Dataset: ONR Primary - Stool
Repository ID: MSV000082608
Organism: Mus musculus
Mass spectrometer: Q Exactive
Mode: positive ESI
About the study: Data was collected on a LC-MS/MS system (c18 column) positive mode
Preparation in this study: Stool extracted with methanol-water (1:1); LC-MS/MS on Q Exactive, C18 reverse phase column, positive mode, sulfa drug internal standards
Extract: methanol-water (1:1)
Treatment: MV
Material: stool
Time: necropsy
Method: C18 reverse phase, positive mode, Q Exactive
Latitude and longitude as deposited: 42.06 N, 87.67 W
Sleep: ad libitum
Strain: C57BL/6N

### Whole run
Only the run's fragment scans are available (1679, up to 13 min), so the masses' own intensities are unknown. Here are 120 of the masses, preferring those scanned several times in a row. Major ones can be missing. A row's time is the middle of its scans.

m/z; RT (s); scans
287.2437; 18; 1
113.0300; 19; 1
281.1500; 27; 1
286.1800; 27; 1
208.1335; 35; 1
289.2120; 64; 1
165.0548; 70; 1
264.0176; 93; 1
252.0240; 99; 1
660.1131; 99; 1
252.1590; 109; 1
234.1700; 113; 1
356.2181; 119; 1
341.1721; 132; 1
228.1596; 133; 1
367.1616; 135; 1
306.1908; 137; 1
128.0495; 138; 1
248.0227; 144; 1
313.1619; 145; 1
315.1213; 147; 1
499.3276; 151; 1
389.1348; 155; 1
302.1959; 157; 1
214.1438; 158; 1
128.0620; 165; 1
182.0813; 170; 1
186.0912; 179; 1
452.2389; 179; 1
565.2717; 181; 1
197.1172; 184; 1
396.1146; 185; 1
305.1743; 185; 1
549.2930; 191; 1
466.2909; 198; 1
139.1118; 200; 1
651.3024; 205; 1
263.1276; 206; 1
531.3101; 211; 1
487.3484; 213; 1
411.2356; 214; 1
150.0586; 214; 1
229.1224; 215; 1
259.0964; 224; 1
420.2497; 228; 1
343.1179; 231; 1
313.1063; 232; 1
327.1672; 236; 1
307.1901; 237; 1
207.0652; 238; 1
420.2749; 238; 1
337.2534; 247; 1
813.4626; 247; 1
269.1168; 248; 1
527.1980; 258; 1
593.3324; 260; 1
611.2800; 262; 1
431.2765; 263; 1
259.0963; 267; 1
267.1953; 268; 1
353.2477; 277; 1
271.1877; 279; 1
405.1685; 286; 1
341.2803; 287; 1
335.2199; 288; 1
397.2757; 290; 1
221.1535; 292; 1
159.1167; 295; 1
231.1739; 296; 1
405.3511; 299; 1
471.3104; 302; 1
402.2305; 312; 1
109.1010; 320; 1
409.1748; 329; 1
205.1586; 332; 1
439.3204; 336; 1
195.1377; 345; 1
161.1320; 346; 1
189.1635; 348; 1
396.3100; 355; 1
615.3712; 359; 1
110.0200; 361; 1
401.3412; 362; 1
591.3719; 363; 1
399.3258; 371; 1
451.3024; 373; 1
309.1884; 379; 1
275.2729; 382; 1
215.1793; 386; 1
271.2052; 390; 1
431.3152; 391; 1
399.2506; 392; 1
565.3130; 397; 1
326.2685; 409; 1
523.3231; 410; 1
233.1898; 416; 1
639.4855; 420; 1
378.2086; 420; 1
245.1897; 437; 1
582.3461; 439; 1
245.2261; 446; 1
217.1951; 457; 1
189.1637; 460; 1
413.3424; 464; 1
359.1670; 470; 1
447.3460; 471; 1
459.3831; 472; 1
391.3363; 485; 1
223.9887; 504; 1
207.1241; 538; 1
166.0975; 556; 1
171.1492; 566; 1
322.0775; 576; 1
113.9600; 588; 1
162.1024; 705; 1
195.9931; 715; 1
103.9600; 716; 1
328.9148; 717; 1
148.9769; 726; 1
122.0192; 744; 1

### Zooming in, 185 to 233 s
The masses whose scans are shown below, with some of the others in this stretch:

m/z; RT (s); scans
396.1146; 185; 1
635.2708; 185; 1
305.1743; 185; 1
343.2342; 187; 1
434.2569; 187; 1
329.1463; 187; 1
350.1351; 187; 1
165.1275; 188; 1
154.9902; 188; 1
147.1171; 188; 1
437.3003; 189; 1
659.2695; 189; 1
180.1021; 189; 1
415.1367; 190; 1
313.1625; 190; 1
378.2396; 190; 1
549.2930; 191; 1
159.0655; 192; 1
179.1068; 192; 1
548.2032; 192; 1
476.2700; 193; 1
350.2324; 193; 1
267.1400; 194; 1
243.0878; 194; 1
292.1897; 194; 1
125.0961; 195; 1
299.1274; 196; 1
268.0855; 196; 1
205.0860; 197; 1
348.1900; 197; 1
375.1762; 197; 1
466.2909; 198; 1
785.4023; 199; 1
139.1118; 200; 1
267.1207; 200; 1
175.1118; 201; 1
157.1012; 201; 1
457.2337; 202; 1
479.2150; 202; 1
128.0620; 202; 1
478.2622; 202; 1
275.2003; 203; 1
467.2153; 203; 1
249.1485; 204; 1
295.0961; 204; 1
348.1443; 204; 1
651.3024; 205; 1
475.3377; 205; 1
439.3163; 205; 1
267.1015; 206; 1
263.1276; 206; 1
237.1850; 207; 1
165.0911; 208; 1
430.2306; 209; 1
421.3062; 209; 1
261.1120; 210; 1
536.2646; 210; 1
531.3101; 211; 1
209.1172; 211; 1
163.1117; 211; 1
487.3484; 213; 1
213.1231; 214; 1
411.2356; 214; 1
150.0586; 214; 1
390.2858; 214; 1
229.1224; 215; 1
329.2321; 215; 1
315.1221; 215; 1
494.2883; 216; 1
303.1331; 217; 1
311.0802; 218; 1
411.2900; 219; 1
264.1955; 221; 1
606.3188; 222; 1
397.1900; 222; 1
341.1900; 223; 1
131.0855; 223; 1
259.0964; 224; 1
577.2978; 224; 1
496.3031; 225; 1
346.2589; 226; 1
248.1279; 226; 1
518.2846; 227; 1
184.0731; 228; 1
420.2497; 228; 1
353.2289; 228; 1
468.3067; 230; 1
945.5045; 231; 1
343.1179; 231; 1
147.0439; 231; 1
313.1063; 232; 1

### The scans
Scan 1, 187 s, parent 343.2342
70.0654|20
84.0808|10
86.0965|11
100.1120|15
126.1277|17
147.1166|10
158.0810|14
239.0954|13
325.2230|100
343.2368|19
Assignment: Losses from the precursor: H2O to 325.2230. Candidate ion formulas, none certain: C16H31N4O4+ 0.82. Top candidate: [M+H]+ of C16H30N4O4. Assuming C16H31N4O4+: peaks explained: 325.2230 C16H29N4O3+, 158.0810 C7H12NO3+, 147.1166 C11H15+, 126.1277 C8H16N+, 100.1120 C6H14N+, 86.0965 C5H12N+, 84.0808 C5H10N+, 70.0654 C4H8N+. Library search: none.

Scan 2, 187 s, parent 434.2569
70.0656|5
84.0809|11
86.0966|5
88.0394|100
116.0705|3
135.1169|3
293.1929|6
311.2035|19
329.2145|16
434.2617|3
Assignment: Candidate ion formulas, none certain: C21H40NO6S+ 0.50. Top candidate: [M+H]+ of C21H39NO6S. Assuming C21H40NO6S+: fragments: 329.2145 C18H33O3S+, 311.2035 C18H31O2S+, 293.1929 C18H29OS+, 88.0394 C3H6NO2+, 86.0966 C5H12N+, 84.0809 C5H10N+, 70.0656 C4H8N+. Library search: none.

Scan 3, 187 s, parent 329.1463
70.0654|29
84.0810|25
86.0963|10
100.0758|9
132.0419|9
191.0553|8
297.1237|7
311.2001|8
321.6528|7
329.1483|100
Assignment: Best ion formula, uncertain: C16H22N2NaO4+. Another ion of the same compound would help confirm this.
Peaks: m/z 70.0654 C4H8N+; m/z 84.0810 C5H10N+; m/z 86.0963 C5H12N+; m/z 100.0758 C5H10NO+; m/z 132.0419 C6H7NNaO+; m/z 191.0553 C8H10NNaO3+•; m/z 329.1483 precursor

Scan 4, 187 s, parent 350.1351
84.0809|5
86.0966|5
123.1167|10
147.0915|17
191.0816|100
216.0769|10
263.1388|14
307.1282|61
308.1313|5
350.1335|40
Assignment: Ion C16H20N3O6+, likely [M+H]+ of C16H19N3O6; structure open.
Peaks: m/z 84.0809 C5H10N+; m/z 86.0966 C5H12N+; m/z 123.1167 C9H15+; m/z 147.0915 C9H11N2+; m/z 191.0816 C10H11N2O2+; m/z 216.0769 C11H10N3O2+; m/z 263.1388 C14H19N2O3+ (C2HNO3 lost); m/z 307.1282 C15H19N2O5+ (HNCO lost); m/z 350.1335 precursor

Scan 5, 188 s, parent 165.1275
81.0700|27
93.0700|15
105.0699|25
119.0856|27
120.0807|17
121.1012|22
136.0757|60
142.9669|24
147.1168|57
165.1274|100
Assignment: Losses from the precursor: H2O to 147.1168, C2H6O to 119.0856. Small ions: 147.1168 C11H15+, 121.1012 C9H13+, 120.0807 C8H10N+, 119.0856 C9H11+, 105.0699 C8H9+, 93.0700 C7H9+, 81.0700 C6H9+. Often a marker: 120.0807 (phenylalanine immonium); isomers are possible. Formula: undetermined. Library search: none.

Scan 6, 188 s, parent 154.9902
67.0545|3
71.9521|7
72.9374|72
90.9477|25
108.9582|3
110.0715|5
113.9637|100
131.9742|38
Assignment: Likely inorganic or metal-containing ion.

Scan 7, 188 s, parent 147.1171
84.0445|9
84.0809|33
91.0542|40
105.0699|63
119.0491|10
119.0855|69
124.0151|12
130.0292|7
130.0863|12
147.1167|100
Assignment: Losses from the precursor: C2H4 to 119.0855, C3H6 to 105.0699, C4H8 to 91.0542. Small ions: 119.0855 C9H11+, 105.0699 C8H9+, 91.0542 C7H7+. Often a marker: 91.0542 (benzyl or tropylium); isomers are possible. Formula: undetermined. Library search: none.

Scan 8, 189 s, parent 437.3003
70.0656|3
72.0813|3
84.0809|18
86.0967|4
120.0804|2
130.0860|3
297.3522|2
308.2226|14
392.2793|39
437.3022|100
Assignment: Losses from the precursor: CH3NO to 392.2793. Candidate ion formulas, none certain: C24H41N2O5+ 0.89. Top candidate: [M+H]+ of C24H40N2O5. Assuming C24H41N2O5+: fragment formulas: 392.2793 C23H38NO4+, 308.2226 C18H30NO3+, 130.0860 C6H12NO2+, 120.0804 C8H10N+, 86.0967 C5H12N+, 84.0809 C5H10N+, 72.0813 C4H10N+, 70.0656 C4H8N+. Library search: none.

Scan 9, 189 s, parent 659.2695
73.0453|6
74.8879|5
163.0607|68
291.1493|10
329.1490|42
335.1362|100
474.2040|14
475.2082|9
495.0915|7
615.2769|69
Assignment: Best ion formula, uncertain: C33H40N4NaO9+. Class: Tetrapyrroles and derivatives.
Peaks: m/z 291.1493 C19H19N2O+; m/z 329.1490 C18H21N2O4+; m/z 615.2769 C32H40N4NaO7+ (CO2 lost)

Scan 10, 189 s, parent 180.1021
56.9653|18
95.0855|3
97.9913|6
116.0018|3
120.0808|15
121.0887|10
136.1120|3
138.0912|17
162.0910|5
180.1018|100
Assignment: The ion is C10H14NO2+.
Peaks: m/z 95.0855 C7H11+ (C3H3NO2 lost); m/z 120.0808 C8H10N+ (C2H4O2 lost); m/z 121.0887 C8H11N+•; m/z 136.1120 C9H14N+ (CO2 lost); m/z 138.0912 C8H12NO+ (C2H2O lost); m/z 162.0910 C10H12NO+ (H2O lost); m/z 180.1018 precursor

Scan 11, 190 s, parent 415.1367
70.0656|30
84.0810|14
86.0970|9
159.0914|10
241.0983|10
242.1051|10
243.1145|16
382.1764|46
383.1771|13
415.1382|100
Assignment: Small ions: 159.0914 C10H11N2+, 86.0970 C5H12N+, 84.0810 C5H10N+, 70.0656 C4H8N+. Often a marker: 159.0914 (tryptophan immonium), 86.0970 (leucine or isoleucine immonium), 84.0810 (lysine or pipecolate immonium); isomers are possible. Formula: undetermined. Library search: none.

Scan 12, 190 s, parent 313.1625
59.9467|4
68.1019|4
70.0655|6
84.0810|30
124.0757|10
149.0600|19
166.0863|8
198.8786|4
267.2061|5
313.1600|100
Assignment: Small ions: 124.0757 C7H10NO+, 84.0810 C5H10N+, 70.0655 C4H8N+. Often a marker: 84.0810 (lysine or pipecolate immonium), 70.0655 (proline immonium); isomers are possible. Formula: undetermined. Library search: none.

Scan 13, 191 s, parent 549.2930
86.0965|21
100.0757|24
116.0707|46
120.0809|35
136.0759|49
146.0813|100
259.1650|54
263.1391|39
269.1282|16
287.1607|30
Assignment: Best ion formula, uncertain: C27H41N4O8+. A better scan would help confirm this.
Peaks: m/z 86.0965 C5H12N+; m/z 100.0757 C5H10NO+; m/z 116.0707 C5H10NO2+; m/z 120.0809 C8H10N+; m/z 136.0759 C8H10NO+; m/z 146.0813 C6H12NO3+; m/z 259.1650 C12H23N2O4+; m/z 263.1391 C14H19N2O3+; m/z 269.1282 C16H17N2O2+; m/z 287.1607 C13H23N2O5+

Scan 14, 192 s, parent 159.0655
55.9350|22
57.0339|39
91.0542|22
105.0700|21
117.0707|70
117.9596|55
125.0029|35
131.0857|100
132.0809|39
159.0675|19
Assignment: Small ions: 105.0700 C8H9+, 91.0542 C7H7+, 57.0339 C3H5O+. Often a marker: 91.0542 (benzyl or tropylium); isomers are possible. Formula: undetermined. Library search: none.

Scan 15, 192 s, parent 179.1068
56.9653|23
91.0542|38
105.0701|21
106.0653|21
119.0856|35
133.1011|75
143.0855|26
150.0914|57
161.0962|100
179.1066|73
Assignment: Losses from the precursor: H2O to 161.0962, 2 H2O to 143.0855, CH2O2 to 133.1011, C2H4O2 to 119.0856. Small ions: 150.0914 C9H12NO+, 133.1011 C10H13+, 119.0856 C9H11+, 106.0653 C7H8N+, 105.0701 C8H9+, 91.0542 C7H7+. Often a marker: 91.0542 (benzyl or tropylium); isomers are possible. Formula: undetermined. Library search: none.

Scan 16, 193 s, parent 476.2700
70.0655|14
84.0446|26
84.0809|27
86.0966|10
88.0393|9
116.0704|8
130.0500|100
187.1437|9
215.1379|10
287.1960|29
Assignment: Small ions: 130.0500 C5H8NO3+, 116.0704 C5H10NO2+, 88.0393 C3H6NO2+, 86.0966 C5H12N+, 84.0809 C5H10N+, 84.0446 C4H6NO+, 70.0655 C4H8N+. Often a marker: 84.0809 (lysine or pipecolate immonium), 84.0446 (glutamate or glutamine fragment); isomers are possible. Formula: undetermined. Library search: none.

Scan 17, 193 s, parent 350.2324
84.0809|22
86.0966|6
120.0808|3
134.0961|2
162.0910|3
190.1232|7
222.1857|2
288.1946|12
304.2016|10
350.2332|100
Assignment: Best ion formula, uncertain: C20H32NO4+.
Peaks: m/z 84.0809 C5H10N+; m/z 86.0966 C5H12N+; m/z 120.0808 C8H10N+; m/z 134.0961 C9H12N+; m/z 162.0910 C10H12NO+; m/z 190.1232 C12H16NO+; m/z 222.1857 C14H24NO+; m/z 288.1946 C18H26NO2+ (C2H6O2 lost); m/z 350.2332 precursor

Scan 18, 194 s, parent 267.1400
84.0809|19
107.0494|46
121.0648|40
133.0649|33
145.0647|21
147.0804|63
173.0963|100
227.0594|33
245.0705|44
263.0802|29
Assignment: Small ions: 121.0648 C8H9O+, 107.0494 C7H7O+. Formula: undetermined. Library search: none.

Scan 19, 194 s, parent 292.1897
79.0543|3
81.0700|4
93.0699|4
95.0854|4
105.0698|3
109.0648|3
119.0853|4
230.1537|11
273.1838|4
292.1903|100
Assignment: Best ion formula, uncertain: C17H26NO3+.
Peaks: m/z 79.0543 C6H7+; m/z 81.0700 C6H9+; m/z 93.0699 C7H9+; m/z 95.0854 C7H11+; m/z 105.0698 C8H9+; m/z 109.0648 C7H9O+; m/z 119.0853 C9H11+; m/z 230.1537 C15H20NO+ (C2H6O2 lost); m/z 292.1903 precursor

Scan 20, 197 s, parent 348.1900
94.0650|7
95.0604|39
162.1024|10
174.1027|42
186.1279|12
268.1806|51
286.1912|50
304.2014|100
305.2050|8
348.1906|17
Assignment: Losses from the precursor: CO2 to 304.2014. Small ions: 162.1024 C9H12N3+, 95.0604 C5H7N2+, 94.0650 C6H8N+. Candidate ion formulas, none certain: C18H26N3O4+ 0.22. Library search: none.

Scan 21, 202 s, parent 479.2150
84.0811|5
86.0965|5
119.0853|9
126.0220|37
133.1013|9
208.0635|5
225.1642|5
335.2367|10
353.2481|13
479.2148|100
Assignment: Small ions: 133.1013 C10H13+, 119.0853 C9H11+, 86.0965 C5H12N+, 84.0811 C5H10N+. Formula: undetermined. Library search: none.

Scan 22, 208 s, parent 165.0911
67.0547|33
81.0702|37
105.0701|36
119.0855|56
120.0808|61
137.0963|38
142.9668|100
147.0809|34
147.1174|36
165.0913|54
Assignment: Losses from the precursor: H2O to 147.0809, CO to 137.0963, CH2O2 to 119.0855, C2H4O2 to 105.0701. Small ions: 137.0963 C9H13O+, 120.0808 C8H10N+, 119.0855 C9H11+, 105.0701 C8H9+, 81.0702 C6H9+, 67.0547 C5H7+. Often a marker: 120.0808 (phenylalanine immonium); isomers are possible. Formula: undetermined. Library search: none.

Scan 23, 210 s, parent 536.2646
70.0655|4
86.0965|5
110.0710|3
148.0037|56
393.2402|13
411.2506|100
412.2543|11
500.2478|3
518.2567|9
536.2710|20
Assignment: Likely CC(CCC(=O)NCCS(=O)(=O)O)C1CCC2C3C(O)CC4CC(=O)CCC4(C)C3CC(O)C12C or a close isomer (C26H43NO7S, [M+Na]+). Class: Steroids and steroid derivatives.
Possible structures for C26H43NO7S [M+Na]+ (probability): CC(CCC(=O)NCCS(=O)(=O)O)C1CCC2C3C(O)CC4CC(=O)CCC4(C)C3CC(O)C12C: 0.29; other: 0.71
Peaks: m/z 86.0965 C5H12N+; m/z 411.2506 C24H36NaO4+; m/z 518.2567 C26H41NNaO6S+ (H2O lost); m/z 536.2710 precursor

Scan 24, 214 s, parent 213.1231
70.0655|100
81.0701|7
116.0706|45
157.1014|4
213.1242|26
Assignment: [M+H]+ of C10H16N2O3; a weak lead is Pro-Pro, O=C(O)C1CCCN1C(=O)C1CCCN1 or something close to it. Class: Carboxylic acids and derivatives.
Possible structures for C10H16N2O3 [M+H]+ (probability): Pro-Pro, O=C(O)C1CCCN1C(=O)C1CCCN1: 0.43; other: 0.57
Peaks: m/z 70.0655 C4H8N+; m/z 81.0701 C6H9+; m/z 116.0706 C5H10NO2+ (C5H7NO lost); m/z 213.1242 precursor

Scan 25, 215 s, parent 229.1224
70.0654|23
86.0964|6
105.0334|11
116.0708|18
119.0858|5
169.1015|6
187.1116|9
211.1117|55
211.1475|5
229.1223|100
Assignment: Losses from the precursor: H2O to 211.1117, C2H2O to 187.1116, C2H4O2 to 169.1015. Small ions: 169.1015 C13H13+, 119.0858 C9H11+, 86.0964 C5H12N+, 70.0654 C4H8N+. Often a marker: 70.0654 (proline immonium); isomers are possible. Formula: undetermined. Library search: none.

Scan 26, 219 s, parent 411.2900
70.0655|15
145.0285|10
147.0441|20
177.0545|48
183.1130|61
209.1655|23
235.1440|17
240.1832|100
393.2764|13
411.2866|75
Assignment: Small ions: 70.0655 C4H8N+. Often a marker: 70.0655 (proline immonium); isomers are possible. Formula: undetermined. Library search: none.

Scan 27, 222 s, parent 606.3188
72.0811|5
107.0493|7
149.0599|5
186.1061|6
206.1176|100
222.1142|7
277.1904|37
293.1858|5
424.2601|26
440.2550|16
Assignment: Small ions: 107.0493 C7H7O+, 72.0811 C4H10N+. Formula: undetermined. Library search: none.

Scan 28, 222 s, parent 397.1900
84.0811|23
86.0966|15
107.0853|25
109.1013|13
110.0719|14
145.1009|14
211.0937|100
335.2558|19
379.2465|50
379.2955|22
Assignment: Small ions: 145.1009 C11H13+, 109.1013 C8H13+, 107.0853 C8H11+, 86.0966 C5H12N+, 84.0811 C5H10N+. Often a marker: 86.0966 (leucine or isoleucine immonium), 84.0811 (lysine or pipecolate immonium); isomers are possible. Formula: undetermined. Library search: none.

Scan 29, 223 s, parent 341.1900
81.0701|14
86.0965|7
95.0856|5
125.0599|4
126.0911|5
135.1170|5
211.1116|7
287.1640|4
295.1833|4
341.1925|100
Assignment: Candidate ion formulas, none certain: C17H29N2O3S+ 0.50. Top candidate: [M+H]+ of C17H28N2O3S. Assuming C17H29N2O3S+: assigned product ions: 295.1833 C16H27N2OS+, 135.1170 C10H15+, 126.0911 C7H12NO+, 125.0599 C7H9O2+, 95.0856 C7H11+, 86.0965 C5H12N+, 81.0701 C6H9+. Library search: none.

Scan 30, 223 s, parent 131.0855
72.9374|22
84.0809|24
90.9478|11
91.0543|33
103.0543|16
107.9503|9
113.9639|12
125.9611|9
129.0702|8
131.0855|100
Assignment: Losses from the precursor: C2H4 to 103.0543. Small ions: 129.0702 C10H9+, 103.0543 C8H7+, 91.0543 C7H7+. Often a marker: 91.0543 (benzyl or tropylium); isomers are possible. Formula: undetermined. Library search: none.

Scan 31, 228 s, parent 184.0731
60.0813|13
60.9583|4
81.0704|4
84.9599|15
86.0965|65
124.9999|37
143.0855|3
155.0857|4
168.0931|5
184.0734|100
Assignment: The ion is C5H15NO4P+. Class: Organic phosphoric acids and derivatives. A better scan would help confirm this.
Peaks: m/z 60.0813 C3H10N+; m/z 86.0965 C5H12N+ (H3PO4 lost); m/z 124.9999 C2H6O4P+ (C3H9N lost); m/z 184.0734 precursor

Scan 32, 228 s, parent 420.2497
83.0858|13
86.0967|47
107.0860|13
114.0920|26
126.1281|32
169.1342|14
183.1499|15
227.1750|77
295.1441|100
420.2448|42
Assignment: Small ions: 169.1342 C9H17N2O+, 126.1281 C8H16N+, 114.0920 C6H12NO+, 107.0860 C8H11+, 86.0967 C5H12N+, 83.0858 C6H11+. Often a marker: 86.0967 (leucine or isoleucine immonium); isomers are possible. Formula: undetermined. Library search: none.

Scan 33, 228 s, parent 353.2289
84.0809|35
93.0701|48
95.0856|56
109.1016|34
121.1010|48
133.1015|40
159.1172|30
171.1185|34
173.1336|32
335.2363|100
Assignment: Small ions: 159.1172 C12H15+, 133.1015 C10H13+, 121.1010 C9H13+, 109.1016 C8H13+, 95.0856 C7H11+, 93.0701 C7H9+, 84.0809 C5H10N+. Often a marker: 84.0809 (lysine or pipecolate immonium); isomers are possible. Formula: undetermined. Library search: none.

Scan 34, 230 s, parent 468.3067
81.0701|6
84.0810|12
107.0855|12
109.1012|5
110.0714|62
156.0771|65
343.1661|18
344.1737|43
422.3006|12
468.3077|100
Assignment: Best ion formula, uncertain: C24H42N3O6+. Another ion of the same compound would help confirm this.
Peaks: m/z 81.0701 C6H9+; m/z 84.0810 C5H10N+; m/z 107.0855 C8H11+; m/z 109.1012 C8H13+; m/z 110.0714 C5H8N3+; m/z 156.0771 C6H10N3O2+; m/z 422.3006 C23H40N3O4+ (CH2O2 lost); m/z 468.3077 precursor

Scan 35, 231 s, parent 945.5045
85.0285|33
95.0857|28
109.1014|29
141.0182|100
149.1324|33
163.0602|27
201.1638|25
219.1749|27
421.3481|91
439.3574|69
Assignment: Ion C47H77O19+, likely [M+H]+ of C47H76O19; structure open.
Possible structures for C47H76O19 [M+H]+ (probability): Kudzusaponin SA2, CC1(C)CC2C3=CCC4C5(C)CCC(OC6OC(C(=O)O)C(O)C(O)C6OC6OC(CO)C(O)C(O)C6O)C(C)(CO)C5CCC4(C)C3(C)CCC2(C)C(OC2OCC(O)C(O)C2O)C1O: 0.15; other: 0.85
Peaks: m/z 85.0285 C4H5O2+; m/z 95.0857 C7H11+; m/z 109.1014 C8H13+; m/z 141.0182 C6H5O4+; m/z 149.1324 C11H17+; m/z 163.0602 C6H11O5+; m/z 201.1638 C15H21+; m/z 219.1749 C15H23O+; m/z 421.3481 C30H45O+; m/z 439.3574 C30H47O2+

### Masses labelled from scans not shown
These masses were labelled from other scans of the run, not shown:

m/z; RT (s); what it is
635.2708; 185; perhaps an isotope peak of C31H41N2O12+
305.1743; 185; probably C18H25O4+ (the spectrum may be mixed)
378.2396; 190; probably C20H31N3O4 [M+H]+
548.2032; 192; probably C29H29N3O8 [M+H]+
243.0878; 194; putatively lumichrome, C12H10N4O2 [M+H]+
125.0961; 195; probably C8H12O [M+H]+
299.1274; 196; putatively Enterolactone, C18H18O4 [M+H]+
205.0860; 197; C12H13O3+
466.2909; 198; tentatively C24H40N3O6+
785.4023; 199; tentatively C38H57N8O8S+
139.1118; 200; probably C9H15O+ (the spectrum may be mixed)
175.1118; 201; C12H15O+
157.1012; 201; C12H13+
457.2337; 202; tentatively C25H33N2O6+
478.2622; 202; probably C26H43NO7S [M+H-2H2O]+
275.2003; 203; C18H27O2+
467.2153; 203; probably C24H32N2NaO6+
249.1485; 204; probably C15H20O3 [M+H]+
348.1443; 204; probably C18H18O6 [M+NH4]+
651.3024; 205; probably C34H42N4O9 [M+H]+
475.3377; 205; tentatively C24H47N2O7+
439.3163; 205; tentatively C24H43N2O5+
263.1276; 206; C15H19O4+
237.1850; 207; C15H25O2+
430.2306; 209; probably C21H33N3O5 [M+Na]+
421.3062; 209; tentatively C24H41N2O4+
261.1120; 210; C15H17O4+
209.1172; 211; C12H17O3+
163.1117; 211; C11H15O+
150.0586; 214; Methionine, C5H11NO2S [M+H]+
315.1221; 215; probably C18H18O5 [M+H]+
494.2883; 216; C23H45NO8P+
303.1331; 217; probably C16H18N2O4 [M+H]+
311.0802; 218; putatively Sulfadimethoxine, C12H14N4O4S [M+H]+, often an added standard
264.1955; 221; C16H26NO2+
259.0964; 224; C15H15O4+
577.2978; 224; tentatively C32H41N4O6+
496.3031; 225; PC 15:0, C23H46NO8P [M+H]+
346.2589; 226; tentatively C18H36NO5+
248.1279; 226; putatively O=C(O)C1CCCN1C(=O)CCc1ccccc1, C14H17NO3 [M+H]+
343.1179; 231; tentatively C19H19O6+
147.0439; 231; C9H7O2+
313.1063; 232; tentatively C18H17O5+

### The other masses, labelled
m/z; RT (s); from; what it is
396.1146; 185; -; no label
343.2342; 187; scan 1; no label
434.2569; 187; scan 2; no label
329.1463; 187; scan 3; tentatively C16H22N2NaO4+
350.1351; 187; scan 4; probably C16H19N3O6 [M+H]+
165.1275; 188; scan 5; no label
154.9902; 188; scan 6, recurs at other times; probably an inorganic or metal-containing ion (perhaps background, or a peak's tail)
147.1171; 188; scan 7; no label
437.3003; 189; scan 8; no label
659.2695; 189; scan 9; tentatively C33H40N4NaO9+
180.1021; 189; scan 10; C10H14NO2+
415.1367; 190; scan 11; no label
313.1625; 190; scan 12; no label
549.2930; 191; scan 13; tentatively C27H41N4O8+
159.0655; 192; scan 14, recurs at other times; no label (perhaps background, or a peak's tail)
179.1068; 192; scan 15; no label
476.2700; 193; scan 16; no label
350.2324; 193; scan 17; tentatively C20H32NO4+
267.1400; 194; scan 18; no label
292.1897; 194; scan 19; tentatively C17H26NO3+
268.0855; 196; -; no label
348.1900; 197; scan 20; no label
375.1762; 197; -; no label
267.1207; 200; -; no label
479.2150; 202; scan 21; no label
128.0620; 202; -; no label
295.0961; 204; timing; probably [M+H-2H2O]+ of the molecule that gives 348.1443 (C18H18O6)
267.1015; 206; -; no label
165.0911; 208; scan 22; no label
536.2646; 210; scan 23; likely CC(CCC(=O)NCCS(=O)(=O)O)C1CCC2C3C(O)CC4CC(=O)CCC4(C)C3CC(O)C12C or an isomer, C26H43NO7S [M+Na]+
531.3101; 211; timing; probably [M+NH4]+ of the molecule that gives 536.2646 (C26H43NO7S)
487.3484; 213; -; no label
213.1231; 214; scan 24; tentatively Pro-Pro or an isomer, C10H16N2O3 [M+H]+
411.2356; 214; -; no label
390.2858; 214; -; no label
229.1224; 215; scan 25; no label
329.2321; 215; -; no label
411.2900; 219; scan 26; no label
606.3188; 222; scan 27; no label
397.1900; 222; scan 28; no label
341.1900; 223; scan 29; no label
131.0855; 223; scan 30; no label
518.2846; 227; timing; probably [M+Na]+ of the molecule that gives 496.3031 (PC 15:0)
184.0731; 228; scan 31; probably C5H15NO4P+
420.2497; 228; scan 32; no label
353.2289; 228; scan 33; no label
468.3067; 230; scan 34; tentatively C24H42N3O6+
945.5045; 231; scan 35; probably C47H76O19 [M+H]+

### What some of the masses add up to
- At 204 s, 2 masses probably come from one molecule, C18H18O6: 348.1443 [M+NH4]+ and 295.0961 [M+H-2H2O]+.
- At 210 s, 2 masses probably come from one molecule, likely CC(CCC(=O)NCCS(=O)(=O)O)C1CCC2C3C(O)CC4CC(=O)CCC4(C)C3CC(O)C12C or an isomer (C26H43NO7S): 536.2646 [M+Na]+ and 531.3101 [M+NH4]+.
- At 225 s, 2 masses probably come from one molecule, PC 15:0 (C23H46NO8P): 496.3031 [M+H]+ and 518.2846 [M+Na]+.